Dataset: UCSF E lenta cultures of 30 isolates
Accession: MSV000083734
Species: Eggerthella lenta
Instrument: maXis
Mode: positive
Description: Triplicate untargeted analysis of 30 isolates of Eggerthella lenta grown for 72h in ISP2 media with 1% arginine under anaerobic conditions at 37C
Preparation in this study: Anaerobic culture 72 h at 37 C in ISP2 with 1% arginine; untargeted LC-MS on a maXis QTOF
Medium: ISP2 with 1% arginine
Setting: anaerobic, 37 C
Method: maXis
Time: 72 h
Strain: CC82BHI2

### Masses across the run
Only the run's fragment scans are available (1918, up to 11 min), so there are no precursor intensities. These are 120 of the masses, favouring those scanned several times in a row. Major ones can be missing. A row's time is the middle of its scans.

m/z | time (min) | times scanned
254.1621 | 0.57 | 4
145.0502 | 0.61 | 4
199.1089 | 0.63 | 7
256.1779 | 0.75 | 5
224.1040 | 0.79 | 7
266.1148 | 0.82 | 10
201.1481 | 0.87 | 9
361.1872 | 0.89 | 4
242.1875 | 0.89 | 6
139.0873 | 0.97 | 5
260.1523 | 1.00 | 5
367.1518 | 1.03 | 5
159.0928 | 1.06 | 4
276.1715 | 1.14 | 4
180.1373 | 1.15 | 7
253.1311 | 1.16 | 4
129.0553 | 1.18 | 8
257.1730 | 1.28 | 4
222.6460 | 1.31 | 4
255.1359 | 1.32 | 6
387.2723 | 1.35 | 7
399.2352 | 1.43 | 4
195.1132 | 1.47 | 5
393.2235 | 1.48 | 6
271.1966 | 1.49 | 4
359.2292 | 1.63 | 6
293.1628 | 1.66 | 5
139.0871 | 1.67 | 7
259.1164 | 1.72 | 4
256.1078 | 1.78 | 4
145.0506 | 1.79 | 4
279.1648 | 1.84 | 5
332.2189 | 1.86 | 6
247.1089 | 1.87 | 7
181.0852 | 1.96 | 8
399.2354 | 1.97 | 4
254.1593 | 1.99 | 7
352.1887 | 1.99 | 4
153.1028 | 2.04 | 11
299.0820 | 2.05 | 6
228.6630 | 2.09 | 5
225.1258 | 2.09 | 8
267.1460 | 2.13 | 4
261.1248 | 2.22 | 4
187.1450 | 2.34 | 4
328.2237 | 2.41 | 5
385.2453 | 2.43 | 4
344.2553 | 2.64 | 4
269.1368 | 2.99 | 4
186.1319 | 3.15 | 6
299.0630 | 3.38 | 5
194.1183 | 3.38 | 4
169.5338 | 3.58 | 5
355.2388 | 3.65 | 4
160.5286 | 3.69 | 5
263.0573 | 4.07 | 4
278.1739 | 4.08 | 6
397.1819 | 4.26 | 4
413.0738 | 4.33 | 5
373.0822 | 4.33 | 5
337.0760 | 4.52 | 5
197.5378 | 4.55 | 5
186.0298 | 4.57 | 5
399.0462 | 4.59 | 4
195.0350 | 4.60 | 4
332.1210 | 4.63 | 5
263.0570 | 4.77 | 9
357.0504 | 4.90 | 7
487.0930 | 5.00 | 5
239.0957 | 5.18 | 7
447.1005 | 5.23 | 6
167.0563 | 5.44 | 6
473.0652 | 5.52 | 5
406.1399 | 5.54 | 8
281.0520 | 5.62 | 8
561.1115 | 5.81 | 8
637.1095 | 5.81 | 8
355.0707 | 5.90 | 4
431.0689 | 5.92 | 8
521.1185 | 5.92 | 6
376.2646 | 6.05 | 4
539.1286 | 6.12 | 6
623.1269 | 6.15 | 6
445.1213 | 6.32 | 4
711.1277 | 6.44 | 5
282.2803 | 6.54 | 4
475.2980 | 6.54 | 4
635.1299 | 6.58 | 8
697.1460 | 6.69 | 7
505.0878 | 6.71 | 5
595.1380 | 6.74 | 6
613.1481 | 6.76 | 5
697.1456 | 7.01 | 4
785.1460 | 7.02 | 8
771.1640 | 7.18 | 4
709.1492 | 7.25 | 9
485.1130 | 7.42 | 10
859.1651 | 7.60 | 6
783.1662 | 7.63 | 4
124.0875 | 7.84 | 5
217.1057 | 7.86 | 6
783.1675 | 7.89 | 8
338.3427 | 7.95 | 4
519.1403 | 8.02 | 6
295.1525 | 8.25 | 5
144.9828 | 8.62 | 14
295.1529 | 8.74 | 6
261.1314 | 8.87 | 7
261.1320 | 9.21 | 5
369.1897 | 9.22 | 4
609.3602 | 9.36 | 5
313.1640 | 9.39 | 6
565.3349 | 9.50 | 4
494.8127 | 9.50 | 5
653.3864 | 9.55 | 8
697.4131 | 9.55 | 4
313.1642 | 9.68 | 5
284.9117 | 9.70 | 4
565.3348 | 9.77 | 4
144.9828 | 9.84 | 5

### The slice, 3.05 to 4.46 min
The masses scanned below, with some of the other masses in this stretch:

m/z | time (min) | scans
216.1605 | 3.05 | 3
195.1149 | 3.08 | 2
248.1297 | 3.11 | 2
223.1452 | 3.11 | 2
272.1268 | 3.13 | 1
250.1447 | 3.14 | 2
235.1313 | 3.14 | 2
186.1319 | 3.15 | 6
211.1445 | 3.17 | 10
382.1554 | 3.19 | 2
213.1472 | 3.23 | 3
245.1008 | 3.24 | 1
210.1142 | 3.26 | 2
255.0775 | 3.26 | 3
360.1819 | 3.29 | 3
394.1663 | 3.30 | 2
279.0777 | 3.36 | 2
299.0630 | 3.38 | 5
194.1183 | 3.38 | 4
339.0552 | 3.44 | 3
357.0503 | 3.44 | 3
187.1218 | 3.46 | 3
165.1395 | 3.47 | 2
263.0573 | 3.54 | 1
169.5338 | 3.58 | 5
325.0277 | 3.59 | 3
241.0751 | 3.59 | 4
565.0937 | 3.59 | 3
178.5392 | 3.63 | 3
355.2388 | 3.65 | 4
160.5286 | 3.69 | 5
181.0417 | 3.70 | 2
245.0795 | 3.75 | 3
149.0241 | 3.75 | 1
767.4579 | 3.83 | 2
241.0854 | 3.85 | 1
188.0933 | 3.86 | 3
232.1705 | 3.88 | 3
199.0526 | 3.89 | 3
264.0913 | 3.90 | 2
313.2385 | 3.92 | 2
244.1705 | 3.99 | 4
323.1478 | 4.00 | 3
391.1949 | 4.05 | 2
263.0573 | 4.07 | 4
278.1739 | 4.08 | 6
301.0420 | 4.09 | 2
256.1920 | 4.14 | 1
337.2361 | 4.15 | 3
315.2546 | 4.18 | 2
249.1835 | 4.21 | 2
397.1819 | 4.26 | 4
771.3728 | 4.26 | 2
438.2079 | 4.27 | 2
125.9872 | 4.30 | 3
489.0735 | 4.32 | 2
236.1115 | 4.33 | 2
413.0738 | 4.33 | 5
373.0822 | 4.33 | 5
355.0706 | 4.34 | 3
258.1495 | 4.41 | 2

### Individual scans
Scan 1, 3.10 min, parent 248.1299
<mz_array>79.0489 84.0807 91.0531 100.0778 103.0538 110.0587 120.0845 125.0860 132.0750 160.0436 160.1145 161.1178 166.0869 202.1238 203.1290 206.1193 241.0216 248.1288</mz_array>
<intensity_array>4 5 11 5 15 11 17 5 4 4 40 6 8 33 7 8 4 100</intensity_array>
The ion is C14H18NO3+. This scan alone may not settle the call.

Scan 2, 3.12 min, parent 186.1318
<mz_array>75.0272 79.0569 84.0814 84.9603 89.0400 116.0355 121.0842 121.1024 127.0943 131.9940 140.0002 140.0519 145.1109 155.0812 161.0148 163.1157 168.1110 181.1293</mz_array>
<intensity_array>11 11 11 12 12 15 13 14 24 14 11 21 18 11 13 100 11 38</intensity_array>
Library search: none. No confident formula. By mass alone: 84.0814 C5H10N+.

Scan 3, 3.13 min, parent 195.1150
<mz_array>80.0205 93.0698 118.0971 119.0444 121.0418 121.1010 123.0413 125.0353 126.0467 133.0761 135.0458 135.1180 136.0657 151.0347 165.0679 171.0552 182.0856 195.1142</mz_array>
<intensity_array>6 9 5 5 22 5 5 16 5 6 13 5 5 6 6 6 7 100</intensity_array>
Ion formula probably C8H20O3P+. This spectrum alone may not be enough to confirm it.

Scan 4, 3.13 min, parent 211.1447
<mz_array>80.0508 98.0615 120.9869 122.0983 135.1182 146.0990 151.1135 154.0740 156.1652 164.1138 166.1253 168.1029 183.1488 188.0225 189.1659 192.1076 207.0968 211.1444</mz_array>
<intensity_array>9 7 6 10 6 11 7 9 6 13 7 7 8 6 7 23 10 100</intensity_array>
Ion formula probably C11H19N2O2+.

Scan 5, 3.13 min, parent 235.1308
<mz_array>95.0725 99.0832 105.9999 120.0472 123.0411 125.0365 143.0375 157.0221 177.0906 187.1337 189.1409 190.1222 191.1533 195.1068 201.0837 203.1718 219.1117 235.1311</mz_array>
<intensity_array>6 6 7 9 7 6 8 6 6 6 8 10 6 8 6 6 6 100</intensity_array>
Ion formula probably C12H20NaO3+. This ion alone may not settle the call.

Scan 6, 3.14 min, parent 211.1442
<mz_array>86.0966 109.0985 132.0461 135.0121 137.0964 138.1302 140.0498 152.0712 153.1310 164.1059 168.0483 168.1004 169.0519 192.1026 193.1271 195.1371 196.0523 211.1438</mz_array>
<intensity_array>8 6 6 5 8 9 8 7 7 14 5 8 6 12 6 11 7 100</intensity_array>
Ion formula probably C11H19N2O2+. This scan alone may not settle the call.

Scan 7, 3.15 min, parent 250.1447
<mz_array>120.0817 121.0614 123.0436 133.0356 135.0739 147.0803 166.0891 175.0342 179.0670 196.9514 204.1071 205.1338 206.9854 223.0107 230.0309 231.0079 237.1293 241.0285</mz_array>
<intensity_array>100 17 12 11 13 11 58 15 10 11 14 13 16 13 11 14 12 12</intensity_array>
Ion formula probably C14H20NO3+. Much of the strong signal is not assigned to this ion.

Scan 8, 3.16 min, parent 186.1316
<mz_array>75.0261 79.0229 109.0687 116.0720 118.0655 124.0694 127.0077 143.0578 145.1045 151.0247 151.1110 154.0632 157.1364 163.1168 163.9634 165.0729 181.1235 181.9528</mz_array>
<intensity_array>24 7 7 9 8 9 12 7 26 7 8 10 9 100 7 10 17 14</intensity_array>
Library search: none. No confident formula.

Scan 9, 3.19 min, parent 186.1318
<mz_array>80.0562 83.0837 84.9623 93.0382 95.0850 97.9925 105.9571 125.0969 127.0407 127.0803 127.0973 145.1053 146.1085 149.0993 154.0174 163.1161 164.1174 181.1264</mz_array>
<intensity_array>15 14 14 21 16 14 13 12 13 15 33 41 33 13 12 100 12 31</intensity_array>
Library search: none. No confident formula.

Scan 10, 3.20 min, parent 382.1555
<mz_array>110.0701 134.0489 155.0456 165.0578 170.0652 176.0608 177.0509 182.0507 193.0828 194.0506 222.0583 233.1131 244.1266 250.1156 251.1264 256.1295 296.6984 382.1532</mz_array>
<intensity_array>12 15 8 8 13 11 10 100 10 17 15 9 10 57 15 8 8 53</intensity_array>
C16H24N5O4S+; most likely C16H23N5O4S as [M+H]+. No structure assigned. Estimated probability 0.75.
Annotated peaks:
- 134.0489 C7H6N2O+•
- 155.0456 C6H7N2O3+
- 170.0652 C8H12NOS+
- 182.0507 C6H8N5S+
- 194.0506 C7H8N5S+
- 222.0583 C11H12NO2S+
- 250.1156 C13H18N2OS+•
- 251.1264 C12H17N3O3+•
- 256.1295 C11H18N3O4+
- 382.1532 C16H24N5O4S+ precursor
Ranked candidates for C16H23N5O4S [M+H]+:
- CSc1nc(NCC=C(C)C)c2ncn(C3OC(CO)C(O)C3O)c2n1 (44%)
- C=C(C)CCNc1nc(SC)nc2c1ncn2C1OC(CO)C(O)C1O (6%)
- CSc1nc2c(NCC=C(C)C)ncnc2n1C1OC(CO)C(O)C1O (5%)
- something else (45%)

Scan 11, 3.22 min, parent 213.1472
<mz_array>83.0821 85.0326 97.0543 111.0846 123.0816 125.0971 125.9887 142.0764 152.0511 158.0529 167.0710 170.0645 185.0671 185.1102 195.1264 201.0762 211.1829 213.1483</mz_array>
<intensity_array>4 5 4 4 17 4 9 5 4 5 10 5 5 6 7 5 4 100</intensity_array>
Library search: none. No confident formula.

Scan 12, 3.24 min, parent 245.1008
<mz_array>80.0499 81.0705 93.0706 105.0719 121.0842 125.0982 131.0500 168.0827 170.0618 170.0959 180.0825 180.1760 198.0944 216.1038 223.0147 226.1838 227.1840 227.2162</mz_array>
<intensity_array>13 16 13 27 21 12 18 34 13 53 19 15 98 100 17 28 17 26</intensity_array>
Ion formula probably C14H14NO3+. The selected precursor is its M+1 isotope peak.

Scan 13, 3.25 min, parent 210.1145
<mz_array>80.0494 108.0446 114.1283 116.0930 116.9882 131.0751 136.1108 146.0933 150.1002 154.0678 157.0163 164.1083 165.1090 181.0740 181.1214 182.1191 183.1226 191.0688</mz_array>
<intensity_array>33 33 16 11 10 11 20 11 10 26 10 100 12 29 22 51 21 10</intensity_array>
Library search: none. No confident formula. Mass differences fit CO to 182.1191, CH2O2 to 164.1083. By mass alone: 164.1083 C10H14NO+, 114.1283 C7H16N+.

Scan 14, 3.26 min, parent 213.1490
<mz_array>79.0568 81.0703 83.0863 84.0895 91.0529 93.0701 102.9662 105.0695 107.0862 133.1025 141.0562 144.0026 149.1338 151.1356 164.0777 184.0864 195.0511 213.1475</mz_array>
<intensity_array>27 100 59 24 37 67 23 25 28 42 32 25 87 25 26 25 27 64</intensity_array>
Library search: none. No confident formula. Mass differences fit CH2O2 + H2O to 149.1338. By mass alone: 149.1338 C11H17+, 141.0562 C7H9O3+, 107.0862 C8H11+, 93.0701 C7H9+, 83.0863 C6H11+, 81.0703 C6H9+.

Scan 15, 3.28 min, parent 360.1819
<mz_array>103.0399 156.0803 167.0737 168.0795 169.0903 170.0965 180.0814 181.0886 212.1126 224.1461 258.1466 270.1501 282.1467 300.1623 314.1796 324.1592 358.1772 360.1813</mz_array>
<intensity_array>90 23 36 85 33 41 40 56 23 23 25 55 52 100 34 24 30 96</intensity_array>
C20H26NO5+; most likely C20H25NO5 as [M+H]+. No structure assigned. Estimated probability 0.75.
Annotated peaks:
- 103.0399 C4H7O3+
- 167.0737 C12H9N+•
- 168.0795 C9H12O3+•
- 169.0903 C12H11N+•
- 170.0965 C12H12N+
- 180.0814 C13H10N+
- 181.0886 C13H11N+•
- 270.1501 C17H20NO2+ (loss of C3H6O3)
- 282.1467 C15H22O5+•
- 300.1623 C18H22NO3+ (loss of C2H4O2)
- 324.1592 C20H22NO3+ (loss of 2 H2O)
- 360.1813 C20H26NO5+ precursor

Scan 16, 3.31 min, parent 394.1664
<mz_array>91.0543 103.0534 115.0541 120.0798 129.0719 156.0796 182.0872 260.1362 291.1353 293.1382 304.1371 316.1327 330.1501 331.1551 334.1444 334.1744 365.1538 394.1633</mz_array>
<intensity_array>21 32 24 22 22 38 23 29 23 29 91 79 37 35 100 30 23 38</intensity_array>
Ion formula probably C23H24NO5+.

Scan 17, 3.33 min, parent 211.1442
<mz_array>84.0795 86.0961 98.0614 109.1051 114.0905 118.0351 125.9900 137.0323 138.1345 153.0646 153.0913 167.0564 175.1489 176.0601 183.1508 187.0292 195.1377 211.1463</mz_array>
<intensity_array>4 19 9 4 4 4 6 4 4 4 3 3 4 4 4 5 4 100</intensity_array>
The ion is C11H19N2O2+.

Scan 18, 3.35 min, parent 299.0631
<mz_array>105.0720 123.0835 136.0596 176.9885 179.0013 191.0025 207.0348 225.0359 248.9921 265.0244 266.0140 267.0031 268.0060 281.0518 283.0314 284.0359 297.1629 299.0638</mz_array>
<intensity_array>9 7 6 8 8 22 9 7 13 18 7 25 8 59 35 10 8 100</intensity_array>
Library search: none. No confident formula. Mass differences fit H2O to 281.0518.

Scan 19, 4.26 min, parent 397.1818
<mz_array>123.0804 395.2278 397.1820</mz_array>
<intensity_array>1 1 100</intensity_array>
Ion formula probably C22H30NaO3S+. This ion alone may not settle the call.

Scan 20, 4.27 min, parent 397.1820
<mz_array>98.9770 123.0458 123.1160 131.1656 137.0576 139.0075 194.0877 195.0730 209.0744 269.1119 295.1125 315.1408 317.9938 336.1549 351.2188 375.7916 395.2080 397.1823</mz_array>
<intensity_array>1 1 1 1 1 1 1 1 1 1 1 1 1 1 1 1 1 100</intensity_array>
Ion formula probably C22H30NaO3S+. This ion alone may not settle the call.

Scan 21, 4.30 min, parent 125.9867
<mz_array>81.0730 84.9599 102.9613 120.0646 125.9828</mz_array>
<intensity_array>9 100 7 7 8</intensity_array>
Likely inorganic or metal-containing ion. Estimated probability 0.65.

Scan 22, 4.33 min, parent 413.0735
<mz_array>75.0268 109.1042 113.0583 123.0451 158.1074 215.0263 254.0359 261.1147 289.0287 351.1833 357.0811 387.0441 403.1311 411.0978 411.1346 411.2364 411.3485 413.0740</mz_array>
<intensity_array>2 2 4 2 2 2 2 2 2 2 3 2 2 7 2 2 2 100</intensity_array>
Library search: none. No confident formula. By mass alone: 123.0451 C7H7O2+.

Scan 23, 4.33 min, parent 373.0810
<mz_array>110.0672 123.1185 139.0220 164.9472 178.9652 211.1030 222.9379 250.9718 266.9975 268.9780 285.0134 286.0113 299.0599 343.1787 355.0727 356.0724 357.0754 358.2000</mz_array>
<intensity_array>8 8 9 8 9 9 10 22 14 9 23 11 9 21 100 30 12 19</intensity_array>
Likely siloxane background ion. This scan alone may not settle the call. Estimated probability 0.93.

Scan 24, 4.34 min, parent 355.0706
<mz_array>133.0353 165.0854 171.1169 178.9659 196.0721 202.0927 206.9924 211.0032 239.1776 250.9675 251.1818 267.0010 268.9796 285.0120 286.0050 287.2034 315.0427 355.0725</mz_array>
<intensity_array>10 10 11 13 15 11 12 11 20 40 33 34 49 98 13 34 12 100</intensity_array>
Likely siloxane background ion. This scan alone may not settle the call. Estimated probability 0.93.

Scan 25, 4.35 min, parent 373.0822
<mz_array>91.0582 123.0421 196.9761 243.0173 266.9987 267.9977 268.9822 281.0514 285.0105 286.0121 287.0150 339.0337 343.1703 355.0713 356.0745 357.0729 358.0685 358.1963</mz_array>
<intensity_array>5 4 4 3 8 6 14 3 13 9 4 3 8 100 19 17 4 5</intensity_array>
Likely siloxane background ion. Estimated probability 0.95.

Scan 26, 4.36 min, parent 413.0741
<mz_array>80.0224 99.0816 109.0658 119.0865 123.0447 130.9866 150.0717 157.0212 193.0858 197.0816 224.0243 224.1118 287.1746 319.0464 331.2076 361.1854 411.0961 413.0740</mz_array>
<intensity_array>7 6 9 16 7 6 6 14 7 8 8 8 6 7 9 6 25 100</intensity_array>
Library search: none. No confident formula. By mass alone: 119.0865 C9H11+, 109.0658 C7H9O+, 99.0816 C6H11O+.

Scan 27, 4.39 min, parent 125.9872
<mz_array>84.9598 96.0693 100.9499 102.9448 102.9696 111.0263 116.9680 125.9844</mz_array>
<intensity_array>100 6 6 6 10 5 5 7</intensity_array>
Likely inorganic or metal-containing ion. Estimated probability 0.80.

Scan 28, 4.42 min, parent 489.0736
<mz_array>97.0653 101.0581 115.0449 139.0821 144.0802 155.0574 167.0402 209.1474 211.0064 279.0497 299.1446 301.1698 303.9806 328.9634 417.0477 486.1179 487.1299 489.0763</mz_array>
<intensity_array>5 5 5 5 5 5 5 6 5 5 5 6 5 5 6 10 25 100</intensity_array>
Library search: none. No confident formula.

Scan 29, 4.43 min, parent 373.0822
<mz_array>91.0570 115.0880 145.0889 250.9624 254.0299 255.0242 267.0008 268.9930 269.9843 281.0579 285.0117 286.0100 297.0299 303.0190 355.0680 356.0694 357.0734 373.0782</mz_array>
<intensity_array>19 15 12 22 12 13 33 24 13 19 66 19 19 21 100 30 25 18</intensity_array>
Likely siloxane background ion. This scan alone may not settle the call. Estimated probability 0.93.

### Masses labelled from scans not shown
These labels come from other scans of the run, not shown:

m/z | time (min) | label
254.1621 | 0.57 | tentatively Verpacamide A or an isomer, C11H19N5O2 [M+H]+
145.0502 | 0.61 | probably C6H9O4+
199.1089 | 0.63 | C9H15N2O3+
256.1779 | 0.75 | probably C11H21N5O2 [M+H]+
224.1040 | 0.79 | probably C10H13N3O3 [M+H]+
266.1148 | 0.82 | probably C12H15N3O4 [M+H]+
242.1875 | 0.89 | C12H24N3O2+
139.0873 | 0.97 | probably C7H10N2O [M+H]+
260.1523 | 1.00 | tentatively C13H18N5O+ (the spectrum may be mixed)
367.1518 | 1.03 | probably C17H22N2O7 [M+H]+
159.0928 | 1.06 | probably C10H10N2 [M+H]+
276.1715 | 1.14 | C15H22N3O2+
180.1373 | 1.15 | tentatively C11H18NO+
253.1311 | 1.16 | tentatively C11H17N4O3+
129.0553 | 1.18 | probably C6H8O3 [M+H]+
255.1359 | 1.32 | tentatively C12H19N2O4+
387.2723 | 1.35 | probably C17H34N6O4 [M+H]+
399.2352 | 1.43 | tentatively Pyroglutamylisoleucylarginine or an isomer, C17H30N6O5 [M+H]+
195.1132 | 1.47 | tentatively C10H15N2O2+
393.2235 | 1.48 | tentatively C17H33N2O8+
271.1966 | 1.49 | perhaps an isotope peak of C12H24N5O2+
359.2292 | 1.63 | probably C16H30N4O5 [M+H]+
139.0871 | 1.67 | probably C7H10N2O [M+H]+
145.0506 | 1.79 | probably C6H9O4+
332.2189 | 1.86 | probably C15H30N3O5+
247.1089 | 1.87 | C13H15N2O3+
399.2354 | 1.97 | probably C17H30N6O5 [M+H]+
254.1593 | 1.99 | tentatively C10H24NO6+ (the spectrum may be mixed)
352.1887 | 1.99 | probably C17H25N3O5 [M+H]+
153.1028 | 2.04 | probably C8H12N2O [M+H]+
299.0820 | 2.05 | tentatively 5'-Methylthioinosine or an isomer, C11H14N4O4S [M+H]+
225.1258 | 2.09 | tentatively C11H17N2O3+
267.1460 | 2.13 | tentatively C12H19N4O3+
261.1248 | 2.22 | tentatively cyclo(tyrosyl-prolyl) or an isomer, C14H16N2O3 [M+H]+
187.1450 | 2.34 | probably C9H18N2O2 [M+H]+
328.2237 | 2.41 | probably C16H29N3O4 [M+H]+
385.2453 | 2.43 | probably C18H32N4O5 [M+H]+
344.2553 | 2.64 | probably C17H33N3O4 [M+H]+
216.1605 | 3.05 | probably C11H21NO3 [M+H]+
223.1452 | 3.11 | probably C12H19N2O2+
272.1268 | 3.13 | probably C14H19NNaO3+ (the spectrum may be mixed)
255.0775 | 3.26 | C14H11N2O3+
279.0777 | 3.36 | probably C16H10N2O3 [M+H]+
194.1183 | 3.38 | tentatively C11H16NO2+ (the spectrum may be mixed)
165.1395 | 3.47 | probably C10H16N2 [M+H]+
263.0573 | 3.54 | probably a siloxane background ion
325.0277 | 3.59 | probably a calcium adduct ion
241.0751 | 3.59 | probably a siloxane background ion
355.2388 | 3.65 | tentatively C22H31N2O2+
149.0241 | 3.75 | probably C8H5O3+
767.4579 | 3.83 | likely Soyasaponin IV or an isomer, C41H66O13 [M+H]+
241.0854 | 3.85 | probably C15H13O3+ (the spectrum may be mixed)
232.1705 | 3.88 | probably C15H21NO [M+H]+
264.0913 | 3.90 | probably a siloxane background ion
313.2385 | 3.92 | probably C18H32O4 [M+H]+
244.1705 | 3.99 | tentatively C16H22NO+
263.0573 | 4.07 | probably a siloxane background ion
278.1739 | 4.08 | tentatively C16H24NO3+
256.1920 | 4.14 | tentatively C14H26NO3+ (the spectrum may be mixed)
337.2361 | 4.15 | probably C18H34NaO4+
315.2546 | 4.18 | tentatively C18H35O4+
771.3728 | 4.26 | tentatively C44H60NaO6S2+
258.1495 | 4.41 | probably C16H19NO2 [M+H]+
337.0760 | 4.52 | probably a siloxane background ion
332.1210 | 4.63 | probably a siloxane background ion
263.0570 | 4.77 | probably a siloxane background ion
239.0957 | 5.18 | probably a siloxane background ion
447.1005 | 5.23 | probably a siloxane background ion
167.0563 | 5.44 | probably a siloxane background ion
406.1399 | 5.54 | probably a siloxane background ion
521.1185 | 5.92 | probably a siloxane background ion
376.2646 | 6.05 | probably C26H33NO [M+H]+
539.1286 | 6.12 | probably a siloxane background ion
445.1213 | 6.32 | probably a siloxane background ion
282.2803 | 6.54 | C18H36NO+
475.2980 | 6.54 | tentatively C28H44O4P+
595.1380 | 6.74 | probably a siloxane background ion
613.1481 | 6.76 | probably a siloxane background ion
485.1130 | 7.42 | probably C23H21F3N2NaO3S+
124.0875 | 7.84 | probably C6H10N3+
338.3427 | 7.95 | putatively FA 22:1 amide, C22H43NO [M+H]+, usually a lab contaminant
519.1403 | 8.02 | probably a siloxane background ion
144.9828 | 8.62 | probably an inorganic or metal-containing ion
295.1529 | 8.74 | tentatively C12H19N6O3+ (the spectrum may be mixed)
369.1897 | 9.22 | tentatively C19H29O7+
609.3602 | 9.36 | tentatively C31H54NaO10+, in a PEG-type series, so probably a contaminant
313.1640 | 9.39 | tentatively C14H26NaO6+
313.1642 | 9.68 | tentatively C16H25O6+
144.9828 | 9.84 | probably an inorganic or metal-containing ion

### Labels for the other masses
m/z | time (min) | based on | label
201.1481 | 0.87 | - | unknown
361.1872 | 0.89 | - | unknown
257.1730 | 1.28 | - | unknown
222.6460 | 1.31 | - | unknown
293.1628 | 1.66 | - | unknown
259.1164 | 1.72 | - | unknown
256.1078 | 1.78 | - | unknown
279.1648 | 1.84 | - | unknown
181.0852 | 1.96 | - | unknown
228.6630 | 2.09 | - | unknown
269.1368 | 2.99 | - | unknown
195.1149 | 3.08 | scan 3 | tentatively C8H20O3P+
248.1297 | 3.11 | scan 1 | probably C14H18NO3+
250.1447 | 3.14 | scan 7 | tentatively C14H20NO3+ (the spectrum may be mixed)
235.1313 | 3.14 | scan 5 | tentatively C12H20NaO3+
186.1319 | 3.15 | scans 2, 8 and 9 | unknown
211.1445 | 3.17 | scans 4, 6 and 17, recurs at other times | tentatively C11H19N2O2+ (perhaps background, or a peak's tail)
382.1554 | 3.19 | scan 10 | probably C16H23N5O4S [M+H]+
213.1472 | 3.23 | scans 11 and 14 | unknown
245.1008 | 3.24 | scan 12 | perhaps an isotope peak of C14H14NO3+
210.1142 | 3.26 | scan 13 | unknown
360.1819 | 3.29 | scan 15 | probably C20H25NO5 [M+H]+
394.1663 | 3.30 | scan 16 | tentatively C23H24NO5+
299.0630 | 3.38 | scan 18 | unknown
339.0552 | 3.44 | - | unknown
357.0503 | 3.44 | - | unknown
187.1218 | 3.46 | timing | probably [M+Na]+ of the molecule that gives 165.1395 (C10H16N2)
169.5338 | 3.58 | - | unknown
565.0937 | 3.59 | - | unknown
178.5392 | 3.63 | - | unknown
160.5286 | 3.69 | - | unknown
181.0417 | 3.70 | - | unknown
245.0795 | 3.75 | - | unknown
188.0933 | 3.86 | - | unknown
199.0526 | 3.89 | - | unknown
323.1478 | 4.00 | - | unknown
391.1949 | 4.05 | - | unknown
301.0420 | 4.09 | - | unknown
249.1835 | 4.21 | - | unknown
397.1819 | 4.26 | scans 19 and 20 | tentatively C22H30NaO3S+
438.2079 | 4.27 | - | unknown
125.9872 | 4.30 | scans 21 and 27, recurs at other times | probably an inorganic or metal-containing ion (perhaps background, or a peak's tail)
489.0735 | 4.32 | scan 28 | unknown
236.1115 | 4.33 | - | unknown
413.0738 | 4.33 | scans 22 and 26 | unknown
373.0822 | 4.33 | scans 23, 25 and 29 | probably a siloxane background ion
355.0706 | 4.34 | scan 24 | probably a siloxane background ion
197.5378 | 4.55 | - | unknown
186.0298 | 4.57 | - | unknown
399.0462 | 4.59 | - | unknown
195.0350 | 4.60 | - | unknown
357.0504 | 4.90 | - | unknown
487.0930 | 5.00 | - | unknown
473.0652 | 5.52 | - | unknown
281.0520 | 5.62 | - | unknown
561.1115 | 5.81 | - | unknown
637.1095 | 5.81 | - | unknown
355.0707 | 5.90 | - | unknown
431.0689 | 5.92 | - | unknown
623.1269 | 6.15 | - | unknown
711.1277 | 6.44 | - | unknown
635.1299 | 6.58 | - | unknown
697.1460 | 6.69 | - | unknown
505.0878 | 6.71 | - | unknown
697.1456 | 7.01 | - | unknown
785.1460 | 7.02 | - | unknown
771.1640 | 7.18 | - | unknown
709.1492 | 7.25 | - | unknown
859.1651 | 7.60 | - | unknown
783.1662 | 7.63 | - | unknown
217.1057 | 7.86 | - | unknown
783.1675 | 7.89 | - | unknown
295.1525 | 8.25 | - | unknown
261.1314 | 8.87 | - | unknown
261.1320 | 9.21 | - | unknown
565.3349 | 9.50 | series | probably an ethoxylated polymer, in a series with steps of C2H4O
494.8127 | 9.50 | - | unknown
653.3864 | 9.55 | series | probably an ethoxylated polymer, in a series with steps of C2H4O
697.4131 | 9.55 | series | probably an ethoxylated polymer, in a series with steps of C2H4O
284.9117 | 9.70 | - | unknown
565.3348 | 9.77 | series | probably an ethoxylated polymer, in a series with steps of C2H4O

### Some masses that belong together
- At 3.47 min, 2 masses probably come from one molecule, C10H16N2: 165.1395 [M+H]+ and 187.1218 [M+Na]+.